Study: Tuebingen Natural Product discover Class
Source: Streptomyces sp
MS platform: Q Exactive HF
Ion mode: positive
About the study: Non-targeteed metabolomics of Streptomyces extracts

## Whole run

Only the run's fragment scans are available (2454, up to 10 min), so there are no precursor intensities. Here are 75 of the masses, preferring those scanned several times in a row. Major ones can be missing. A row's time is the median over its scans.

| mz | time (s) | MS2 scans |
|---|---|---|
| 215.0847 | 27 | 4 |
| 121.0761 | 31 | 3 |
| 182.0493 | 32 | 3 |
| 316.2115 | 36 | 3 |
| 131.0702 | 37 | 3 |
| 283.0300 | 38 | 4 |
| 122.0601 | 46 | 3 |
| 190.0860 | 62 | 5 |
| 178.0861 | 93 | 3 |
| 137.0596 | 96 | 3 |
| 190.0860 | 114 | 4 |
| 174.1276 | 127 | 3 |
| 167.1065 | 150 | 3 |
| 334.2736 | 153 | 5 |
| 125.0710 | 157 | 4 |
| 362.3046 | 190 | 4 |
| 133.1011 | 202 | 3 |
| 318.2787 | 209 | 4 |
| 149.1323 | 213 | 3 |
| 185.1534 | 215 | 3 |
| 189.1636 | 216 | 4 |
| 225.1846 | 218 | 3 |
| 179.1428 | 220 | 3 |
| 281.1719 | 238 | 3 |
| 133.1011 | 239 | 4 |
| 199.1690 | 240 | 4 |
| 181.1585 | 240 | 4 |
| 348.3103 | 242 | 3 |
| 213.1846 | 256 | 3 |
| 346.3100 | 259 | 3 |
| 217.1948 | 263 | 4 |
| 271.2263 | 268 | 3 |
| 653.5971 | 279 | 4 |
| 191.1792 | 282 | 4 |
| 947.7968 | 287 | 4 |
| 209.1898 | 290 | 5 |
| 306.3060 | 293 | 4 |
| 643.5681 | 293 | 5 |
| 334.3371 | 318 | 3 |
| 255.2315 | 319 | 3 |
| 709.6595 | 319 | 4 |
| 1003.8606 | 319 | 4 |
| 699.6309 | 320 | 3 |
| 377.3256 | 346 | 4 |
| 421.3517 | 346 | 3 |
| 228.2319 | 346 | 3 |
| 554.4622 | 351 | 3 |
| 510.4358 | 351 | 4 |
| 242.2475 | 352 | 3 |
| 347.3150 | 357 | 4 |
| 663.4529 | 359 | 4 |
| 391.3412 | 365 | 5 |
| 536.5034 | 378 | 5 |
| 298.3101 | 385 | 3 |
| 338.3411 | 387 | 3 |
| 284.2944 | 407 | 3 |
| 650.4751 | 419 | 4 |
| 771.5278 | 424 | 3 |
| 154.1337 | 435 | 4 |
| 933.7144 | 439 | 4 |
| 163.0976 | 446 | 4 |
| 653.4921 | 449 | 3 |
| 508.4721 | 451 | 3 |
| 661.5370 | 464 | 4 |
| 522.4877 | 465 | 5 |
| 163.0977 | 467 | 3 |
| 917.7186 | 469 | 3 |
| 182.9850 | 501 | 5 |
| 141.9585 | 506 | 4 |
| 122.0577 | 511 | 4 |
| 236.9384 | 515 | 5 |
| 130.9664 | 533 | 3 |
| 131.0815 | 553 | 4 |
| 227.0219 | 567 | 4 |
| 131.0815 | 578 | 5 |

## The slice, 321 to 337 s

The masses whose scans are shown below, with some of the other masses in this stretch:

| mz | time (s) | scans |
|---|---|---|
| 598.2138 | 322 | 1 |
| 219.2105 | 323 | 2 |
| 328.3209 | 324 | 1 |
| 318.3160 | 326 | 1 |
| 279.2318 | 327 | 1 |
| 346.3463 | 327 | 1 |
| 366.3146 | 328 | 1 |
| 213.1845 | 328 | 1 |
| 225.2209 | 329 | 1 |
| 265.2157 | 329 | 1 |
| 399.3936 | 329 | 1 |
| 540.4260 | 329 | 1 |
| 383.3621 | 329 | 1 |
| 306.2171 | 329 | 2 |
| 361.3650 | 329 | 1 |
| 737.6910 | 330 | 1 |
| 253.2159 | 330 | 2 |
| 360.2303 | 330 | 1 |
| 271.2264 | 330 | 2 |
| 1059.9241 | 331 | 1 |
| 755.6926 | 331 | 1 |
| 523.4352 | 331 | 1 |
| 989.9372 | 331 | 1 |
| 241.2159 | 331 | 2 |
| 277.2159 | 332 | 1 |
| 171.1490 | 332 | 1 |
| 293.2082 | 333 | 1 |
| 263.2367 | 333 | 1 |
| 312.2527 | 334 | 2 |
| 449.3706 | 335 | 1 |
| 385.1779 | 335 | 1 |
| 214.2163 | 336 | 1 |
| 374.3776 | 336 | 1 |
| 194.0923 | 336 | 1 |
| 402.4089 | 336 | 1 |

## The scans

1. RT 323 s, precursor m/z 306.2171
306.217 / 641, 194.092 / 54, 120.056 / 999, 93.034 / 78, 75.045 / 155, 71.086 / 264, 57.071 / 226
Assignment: Ion C17H28N3O2+, likely [M+H]+ of C17H27N3O2; structure open. Confidence 0.97. Likely class: Benzotriazoles.
Ranked candidates for C17H27N3O2 [M+H]+:
- CCCCC(CC)COCC(O)Cn1nnc2ccccc21 (in silico), p=15%
- something else, p=85%
Peak assignments:
- m/z 57.071 C4H9+
- m/z 71.086 C5H11+
- m/z 75.045 C3H7O2+
- m/z 93.034 C6H5O+
- m/z 120.056 C6H6N3+
- m/z 194.092 C9H12N3O2+
- m/z 306.217 C17H28N3O2+ precursor

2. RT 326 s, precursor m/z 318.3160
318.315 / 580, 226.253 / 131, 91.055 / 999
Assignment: [M]+ of C22H40N; probably Benzalkonium, CCCCCCCCCCCCC[N+](C)(C)Cc1ccccc1 or a near isomer. Confidence 0.79.
Peak assignments:
- m/z 91.055 C7H7+
- m/z 226.253 C15H32N+ (C7H8 lost)
- m/z 318.315 C22H40N+ precursor

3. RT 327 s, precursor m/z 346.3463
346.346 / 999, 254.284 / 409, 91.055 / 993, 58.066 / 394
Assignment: [M]+ of C24H44N; probably benzyl-dimethyl-pentadecylazanium, CCCCCCCCCCCCCCC[N+](C)(C)Cc1ccccc1 or a near isomer. Confidence 0.75.
Peak assignments:
- m/z 58.066 C3H8N+
- m/z 91.055 C7H7+
- m/z 254.284 C17H36N+ (C7H8 lost)
- m/z 346.346 C24H44N+ precursor

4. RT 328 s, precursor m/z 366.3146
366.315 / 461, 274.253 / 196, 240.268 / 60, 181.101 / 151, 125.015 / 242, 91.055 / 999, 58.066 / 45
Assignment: Best ion formula, uncertain: C26H40N+. Confidence 0.73.
Ranked candidates for C26H39N [M+H]+:
- N,N-dibenzyldodecan-1-amine, CCCCCCCCCCCCN(Cc1ccccc1)Cc1ccccc1, p=30%
- something else, p=70%
Peak assignments:
- m/z 58.066 C3H8N+
- m/z 91.055 C7H7+
- m/z 181.101 C14H13+
- m/z 240.268 C16H34N+
- m/z 274.253 C19H32N+ (C7H8 lost)
- m/z 366.315 C26H40N+ precursor

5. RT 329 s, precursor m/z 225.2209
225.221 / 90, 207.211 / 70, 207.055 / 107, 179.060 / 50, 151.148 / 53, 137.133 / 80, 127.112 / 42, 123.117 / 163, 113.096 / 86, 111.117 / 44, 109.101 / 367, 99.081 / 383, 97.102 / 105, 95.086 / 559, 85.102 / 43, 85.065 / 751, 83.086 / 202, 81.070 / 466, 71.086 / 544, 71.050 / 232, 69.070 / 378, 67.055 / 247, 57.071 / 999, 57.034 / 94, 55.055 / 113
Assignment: Ion formula C15H29O+; adduct and structure open. Confidence 1.00.
Peak assignments:
- m/z 55.055 C4H7+
- m/z 57.034 C3H5O+
- m/z 57.071 C4H9+
- m/z 67.055 C5H7+
- m/z 69.070 C5H9+
- m/z 71.050 C4H7O+
- m/z 71.086 C5H11+
- m/z 81.070 C6H9+
- m/z 83.086 C6H11+
- m/z 85.065 C5H9O+
- m/z 85.102 C6H13+
- m/z 95.086 C7H11+
- m/z 97.102 C7H13+
- m/z 99.081 C6H11O+
- m/z 109.101 C8H13+
- m/z 111.117 C8H15+
- m/z 113.096 C7H13O+
- m/z 123.117 C9H15+
- m/z 127.112 C8H15O+ (C7H14 lost)
- m/z 137.133 C10H17+ (C5H12O lost)
- m/z 151.148 C11H19+ (C4H10O lost)
- m/z 207.211 C15H27+ (H2O lost)
- m/z 225.221 C15H29O+ precursor

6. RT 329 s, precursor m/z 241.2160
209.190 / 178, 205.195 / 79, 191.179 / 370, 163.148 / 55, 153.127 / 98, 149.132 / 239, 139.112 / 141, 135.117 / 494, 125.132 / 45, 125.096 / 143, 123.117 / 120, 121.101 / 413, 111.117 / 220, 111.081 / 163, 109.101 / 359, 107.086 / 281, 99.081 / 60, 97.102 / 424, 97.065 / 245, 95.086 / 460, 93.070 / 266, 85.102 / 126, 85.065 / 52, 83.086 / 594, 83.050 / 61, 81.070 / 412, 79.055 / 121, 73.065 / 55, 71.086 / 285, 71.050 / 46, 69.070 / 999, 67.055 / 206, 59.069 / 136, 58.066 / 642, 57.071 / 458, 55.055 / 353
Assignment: Ion C15H29O2+, likely [M+H]+ of C15H28O2; structure open. Confidence 0.76.
Peak assignments:
- m/z 55.055 C4H7+
- m/z 57.071 C4H9+
- m/z 67.055 C5H7+
- m/z 69.070 C5H9+
- m/z 71.050 C4H7O+
- m/z 71.086 C5H11+
- m/z 73.065 C4H9O+
- m/z 79.055 C6H7+
- m/z 81.070 C6H9+
- m/z 83.050 C5H7O+
- m/z 83.086 C6H11+
- m/z 85.065 C5H9O+
- m/z 85.102 C6H13+
- m/z 93.070 C7H9+
- m/z 95.086 C7H11+
- m/z 97.065 C6H9O+
- m/z 97.102 C7H13+
- m/z 99.081 C6H11O+
- m/z 107.086 C8H11+
- m/z 109.101 C8H13+
- m/z 111.081 C7H11O+
- m/z 111.117 C8H15+
- m/z 121.101 C9H13+
- m/z 123.117 C9H15+
- m/z 125.096 C8H13O+
- m/z 125.132 C9H17+
- m/z 139.112 C9H15O+
- m/z 153.127 C10H17O+ (C5H12O lost)
- m/z 163.148 C12H19+
- m/z 191.179 C14H23+
- m/z 205.195 C15H25+ (2 H2O lost)
- m/z 209.190 C14H25O+ (CH4O lost)

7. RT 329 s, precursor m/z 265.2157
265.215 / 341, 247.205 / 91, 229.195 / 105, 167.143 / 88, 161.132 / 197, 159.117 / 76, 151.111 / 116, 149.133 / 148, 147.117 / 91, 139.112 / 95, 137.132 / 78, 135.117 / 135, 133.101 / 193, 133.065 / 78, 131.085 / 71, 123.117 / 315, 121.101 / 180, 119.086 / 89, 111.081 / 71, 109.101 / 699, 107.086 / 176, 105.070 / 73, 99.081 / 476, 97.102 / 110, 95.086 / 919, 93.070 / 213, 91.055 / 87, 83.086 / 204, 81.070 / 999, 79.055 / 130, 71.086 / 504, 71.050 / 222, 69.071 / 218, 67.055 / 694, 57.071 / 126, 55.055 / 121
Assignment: Ion formula C17H29O2+; adduct and structure open. Confidence 1.00.
Peak assignments:
- m/z 55.055 C4H7+
- m/z 57.071 C4H9+
- m/z 67.055 C5H7+
- m/z 69.071 C5H9+
- m/z 71.050 C4H7O+
- m/z 71.086 C5H11+
- m/z 79.055 C6H7+
- m/z 81.070 C6H9+
- m/z 83.086 C6H11+
- m/z 91.055 C7H7+
- m/z 93.070 C7H9+
- m/z 95.086 C7H11+
- m/z 97.102 C7H13+
- m/z 99.081 C6H11O+
- m/z 105.070 C8H9+
- m/z 107.086 C8H11+
- m/z 109.101 C8H13+
- m/z 111.081 C7H11O+
- m/z 119.086 C9H11+
- m/z 121.101 C9H13+
- m/z 123.117 C9H15+
- m/z 131.085 C10H11+
- m/z 133.065 C9H9O+
- m/z 133.101 C10H13+
- m/z 135.117 C10H15+
- m/z 137.132 C10H17+
- m/z 139.112 C9H15O+
- m/z 147.117 C11H15+
- m/z 149.133 C11H17+
- m/z 151.111 C10H15O+
- m/z 161.132 C12H17+
- m/z 167.143 C11H19O+ (C6H10O lost)
- m/z 229.195 C17H25+ (2 H2O lost)
- m/z 265.215 C17H29O2+ precursor

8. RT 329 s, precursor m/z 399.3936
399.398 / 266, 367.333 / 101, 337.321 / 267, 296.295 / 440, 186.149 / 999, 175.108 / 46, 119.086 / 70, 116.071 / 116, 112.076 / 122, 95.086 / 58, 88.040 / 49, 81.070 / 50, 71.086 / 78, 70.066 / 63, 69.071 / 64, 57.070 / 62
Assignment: C24H51N2O2+ fits the precursor's mass; [M+H]+ of C24H50N2O2. Structure not assigned.
Peak assignments:
- m/z 57.070 C4H9+
- m/z 69.071 C5H9+
- m/z 70.066 C4H8N+
- m/z 71.086 C5H11+
- m/z 81.070 C6H9+
- m/z 88.040 C3H6NO2+
- m/z 95.086 C7H11+
- m/z 112.076 C6H10NO+
- m/z 116.071 C5H10NO2+
- m/z 119.086 C9H11+
- m/z 186.149 C10H20NO2+
- m/z 296.295 C19H38NO+
- m/z 337.321 C21H41N2O+
- m/z 399.398 C24H51N2O2+ precursor

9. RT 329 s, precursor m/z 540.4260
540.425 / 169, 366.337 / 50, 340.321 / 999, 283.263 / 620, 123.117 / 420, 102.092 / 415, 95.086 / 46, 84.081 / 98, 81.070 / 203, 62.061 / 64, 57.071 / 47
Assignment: Ion C31H58NO6+, likely [M+H]+ of C31H57NO6; structure open. Confidence 0.96. Likely class: Fatty Acyls.
Ranked candidates for C31H57NO6 [M+H]+:
- CCCCCCCCCCCCCCCC(=O)OCCN1C(C)(C)CC(OC(=O)CCC(=O)O)CC1(C)C (in silico), p=23%
- something else, p=77%
Peak assignments:
- m/z 57.071 C4H9+
- m/z 62.061 C2H8NO+
- m/z 81.070 C6H9+
- m/z 84.081 C5H10N+
- m/z 95.086 C7H11+
- m/z 102.092 C5H12NO+
- m/z 123.117 C9H15+
- m/z 283.263 C18H35O2+
- m/z 366.337 C23H44NO2+
- m/z 540.425 C31H58NO6+ precursor

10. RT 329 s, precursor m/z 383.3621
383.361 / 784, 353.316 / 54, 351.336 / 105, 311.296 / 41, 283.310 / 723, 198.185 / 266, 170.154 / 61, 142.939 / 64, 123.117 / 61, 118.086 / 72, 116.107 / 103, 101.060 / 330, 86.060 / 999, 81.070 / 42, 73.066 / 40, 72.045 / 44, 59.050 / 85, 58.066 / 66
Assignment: Mass differences fit CH4O to 351.336. Fragments with one fitting formula: 123.117 C9H15+, 118.086 C5H12NO2+, 116.107 C6H14NO+, 101.060 C5H9O2+, 86.060 C4H8NO+, 59.050 C3H7O+. Formula: undetermined. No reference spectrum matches.

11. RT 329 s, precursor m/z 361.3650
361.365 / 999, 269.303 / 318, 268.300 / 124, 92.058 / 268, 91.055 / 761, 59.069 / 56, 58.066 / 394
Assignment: [M]+ of C25H46N: Cetalkonium, CCCCCCCCCCCCCCCC[N+](C)(C)Cc1ccccc1, or an isomer much like it. Confidence 0.90. Likely class: Benzene and substituted derivatives. The selected precursor is its M+1 isotope peak.

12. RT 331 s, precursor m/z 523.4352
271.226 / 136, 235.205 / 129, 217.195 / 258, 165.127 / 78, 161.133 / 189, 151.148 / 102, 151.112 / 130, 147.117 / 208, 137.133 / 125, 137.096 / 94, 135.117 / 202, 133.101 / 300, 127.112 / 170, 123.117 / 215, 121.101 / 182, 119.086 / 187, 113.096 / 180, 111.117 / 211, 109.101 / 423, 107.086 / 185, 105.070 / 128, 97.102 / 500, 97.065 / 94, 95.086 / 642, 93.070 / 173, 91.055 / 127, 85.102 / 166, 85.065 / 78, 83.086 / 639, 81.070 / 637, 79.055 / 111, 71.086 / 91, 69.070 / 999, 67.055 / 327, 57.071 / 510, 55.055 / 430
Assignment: Ranked ion formulas (unconfirmed): C32H59O5+ 0.82. Assuming C32H59O5+: fragments: 235.205 C16H27O+, 217.195 C16H25+, 165.127 C11H17O+, 161.133 C12H17+, 151.148 C11H19+, 151.112 C10H15O+, 147.117 C11H15+, 137.133 C10H17+, 137.096 C9H13O+, 135.117 C10H15+, 133.101 C10H13+, 127.112 C8H15O+, 123.117 C9H15+, 121.101 C9H13+, 119.086 C9H11+, 113.096 C7H13O+, 111.117 C8H15+, 109.101 C8H13+, 107.086 C8H11+, 105.070 C8H9+, 97.102 C7H13+, 97.065 C6H9O+, 95.086 C7H11+, 93.070 C7H9+, 91.055 C7H7+, 85.102 C6H13+, 85.065 C5H9O+, 83.086 C6H11+, 81.070 C6H9+, 79.055 C6H7+, 71.086 C5H11+, 69.070 C5H9+, 67.055 C5H7+, 57.071 C4H9+, 55.055 C4H7+. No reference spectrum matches. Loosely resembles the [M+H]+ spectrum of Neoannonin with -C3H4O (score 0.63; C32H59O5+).

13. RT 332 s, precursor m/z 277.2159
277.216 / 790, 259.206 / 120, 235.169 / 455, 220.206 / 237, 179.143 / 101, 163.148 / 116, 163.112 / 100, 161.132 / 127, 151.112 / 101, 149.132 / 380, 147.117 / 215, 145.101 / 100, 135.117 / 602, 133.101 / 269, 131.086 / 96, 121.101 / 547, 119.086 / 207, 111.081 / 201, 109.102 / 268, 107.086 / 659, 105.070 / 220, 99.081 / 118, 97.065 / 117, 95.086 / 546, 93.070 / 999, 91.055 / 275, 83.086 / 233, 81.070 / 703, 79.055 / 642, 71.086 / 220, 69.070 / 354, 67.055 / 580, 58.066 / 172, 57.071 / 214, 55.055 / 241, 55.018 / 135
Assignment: Ion formula C18H29O2+; adduct and structure open. Confidence 1.00.
Peak assignments:
- m/z 55.018 C3H3O+
- m/z 55.055 C4H7+
- m/z 57.071 C4H9+
- m/z 67.055 C5H7+
- m/z 69.070 C5H9+
- m/z 71.086 C5H11+
- m/z 79.055 C6H7+
- m/z 81.070 C6H9+
- m/z 83.086 C6H11+
- m/z 91.055 C7H7+
- m/z 93.070 C7H9+
- m/z 95.086 C7H11+
- m/z 97.065 C6H9O+
- m/z 99.081 C6H11O+
- m/z 105.070 C8H9+
- m/z 107.086 C8H11+
- m/z 109.102 C8H13+
- m/z 111.081 C7H11O+
- m/z 119.086 C9H11+
- m/z 121.101 C9H13+
- m/z 131.086 C10H11+
- m/z 133.101 C10H13+
- m/z 135.117 C10H15+
- m/z 145.101 C11H13+
- m/z 147.117 C11H15+
- m/z 149.132 C11H17+
- m/z 151.112 C10H15O+
- m/z 161.132 C12H17+
- m/z 163.112 C11H15O+
- m/z 163.148 C12H19+
- m/z 179.143 C12H19O+ (C6H10O lost)
- m/z 235.169 C15H23O2+ (C3H6 lost)
- m/z 259.206 C18H27O+ (H2O lost)
- m/z 277.216 C18H29O2+ precursor

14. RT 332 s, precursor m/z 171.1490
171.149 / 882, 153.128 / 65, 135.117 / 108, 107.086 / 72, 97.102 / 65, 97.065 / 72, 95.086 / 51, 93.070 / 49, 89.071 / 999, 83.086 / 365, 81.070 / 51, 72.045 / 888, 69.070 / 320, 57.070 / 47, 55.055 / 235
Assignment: [M+H]+ of C9H18N2O; a weak lead is 3-Cyclohexyl-1,1-dimethylurea, CN(C)C(=O)NC1CCCCC1 or something close to it. Confidence 0.56.
Ranked candidates for C9H18N2O [M+H]+:
- 3-Cyclohexyl-1,1-dimethylurea, CN(C)C(=O)NC1CCCCC1, p=30%
- something else, p=70%
Peak assignments:
- m/z 55.055 C4H7+
- m/z 57.070 C4H9+
- m/z 69.070 C5H9+
- m/z 72.045 C3H6NO+ (C6H13N lost)
- m/z 81.070 C6H9+ (C3H10N2O lost)
- m/z 83.086 C6H11+ (C3H8N2O lost)
- m/z 89.071 C3H9N2O+ (C6H10 lost)
- m/z 93.070 C7H9+
- m/z 95.086 C7H11+ (C2H8N2O lost)
- m/z 97.065 C6H9O+ (C3H10N2 lost)
- m/z 97.102 C7H13+ (C2H6N2O lost)
- m/z 107.086 C8H11+
- m/z 171.149 C9H19N2O+ precursor

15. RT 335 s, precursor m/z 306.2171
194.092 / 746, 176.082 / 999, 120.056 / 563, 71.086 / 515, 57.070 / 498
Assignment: Ion C17H28N3O2+, likely [M+H]+ of C17H27N3O2; structure open. A better scan would help confirm this. Confidence 0.89.
Ranked candidates for C17H27N3O2 [M+H]+:
- CCCCC(CC)COCC(O)Cn1nnc2ccccc21 (in silico), p=12%
- something else, p=88%
Peak assignments:
- m/z 57.070 C4H9+
- m/z 71.086 C5H11+
- m/z 120.056 C6H6N3+
- m/z 176.082 C9H10N3O+
- m/z 194.092 C9H12N3O2+

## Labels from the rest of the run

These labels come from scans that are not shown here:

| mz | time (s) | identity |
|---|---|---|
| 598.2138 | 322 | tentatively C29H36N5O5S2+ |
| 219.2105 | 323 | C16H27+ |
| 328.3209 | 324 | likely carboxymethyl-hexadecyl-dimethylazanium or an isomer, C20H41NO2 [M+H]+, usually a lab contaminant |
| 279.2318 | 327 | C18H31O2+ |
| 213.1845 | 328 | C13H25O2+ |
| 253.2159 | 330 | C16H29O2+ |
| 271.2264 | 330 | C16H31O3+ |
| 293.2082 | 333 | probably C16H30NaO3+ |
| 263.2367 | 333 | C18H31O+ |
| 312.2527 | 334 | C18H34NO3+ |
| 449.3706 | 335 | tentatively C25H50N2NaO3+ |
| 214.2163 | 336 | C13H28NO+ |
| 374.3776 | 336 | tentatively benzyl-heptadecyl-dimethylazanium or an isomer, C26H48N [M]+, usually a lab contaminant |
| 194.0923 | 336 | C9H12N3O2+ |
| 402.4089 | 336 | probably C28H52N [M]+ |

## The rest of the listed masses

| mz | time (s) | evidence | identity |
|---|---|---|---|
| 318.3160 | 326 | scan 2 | likely Benzalkonium or an isomer, C22H40N [M]+, usually a lab contaminant |
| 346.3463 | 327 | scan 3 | likely benzyl-dimethyl-pentadecylazanium or an isomer, C24H44N [M]+, usually a lab contaminant |
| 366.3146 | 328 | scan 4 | tentatively C26H40N+ |
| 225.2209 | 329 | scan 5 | C15H29O+ |
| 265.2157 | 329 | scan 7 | C17H29O2+ |
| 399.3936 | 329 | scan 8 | probably C24H50N2O2 [M+H]+ |
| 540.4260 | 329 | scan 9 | probably C31H57NO6 [M+H]+ |
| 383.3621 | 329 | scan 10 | no label |
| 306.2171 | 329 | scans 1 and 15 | probably C17H27N3O2 [M+H]+ |
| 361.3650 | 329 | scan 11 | perhaps an isotope peak of C25H46N+ |
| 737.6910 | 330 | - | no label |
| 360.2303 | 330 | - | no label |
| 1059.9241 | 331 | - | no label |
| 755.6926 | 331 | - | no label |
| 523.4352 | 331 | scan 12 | no label |
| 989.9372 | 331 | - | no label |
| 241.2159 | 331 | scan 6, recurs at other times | probably C15H28O2 [M+H]+ (perhaps background, or a peak's tail) |
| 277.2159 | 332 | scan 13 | C18H29O2+ |
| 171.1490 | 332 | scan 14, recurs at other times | tentatively 3-Cyclohexyl-1,1-dimethylurea or an isomer, C9H18N2O [M+H]+ (perhaps background, or a peak's tail) |
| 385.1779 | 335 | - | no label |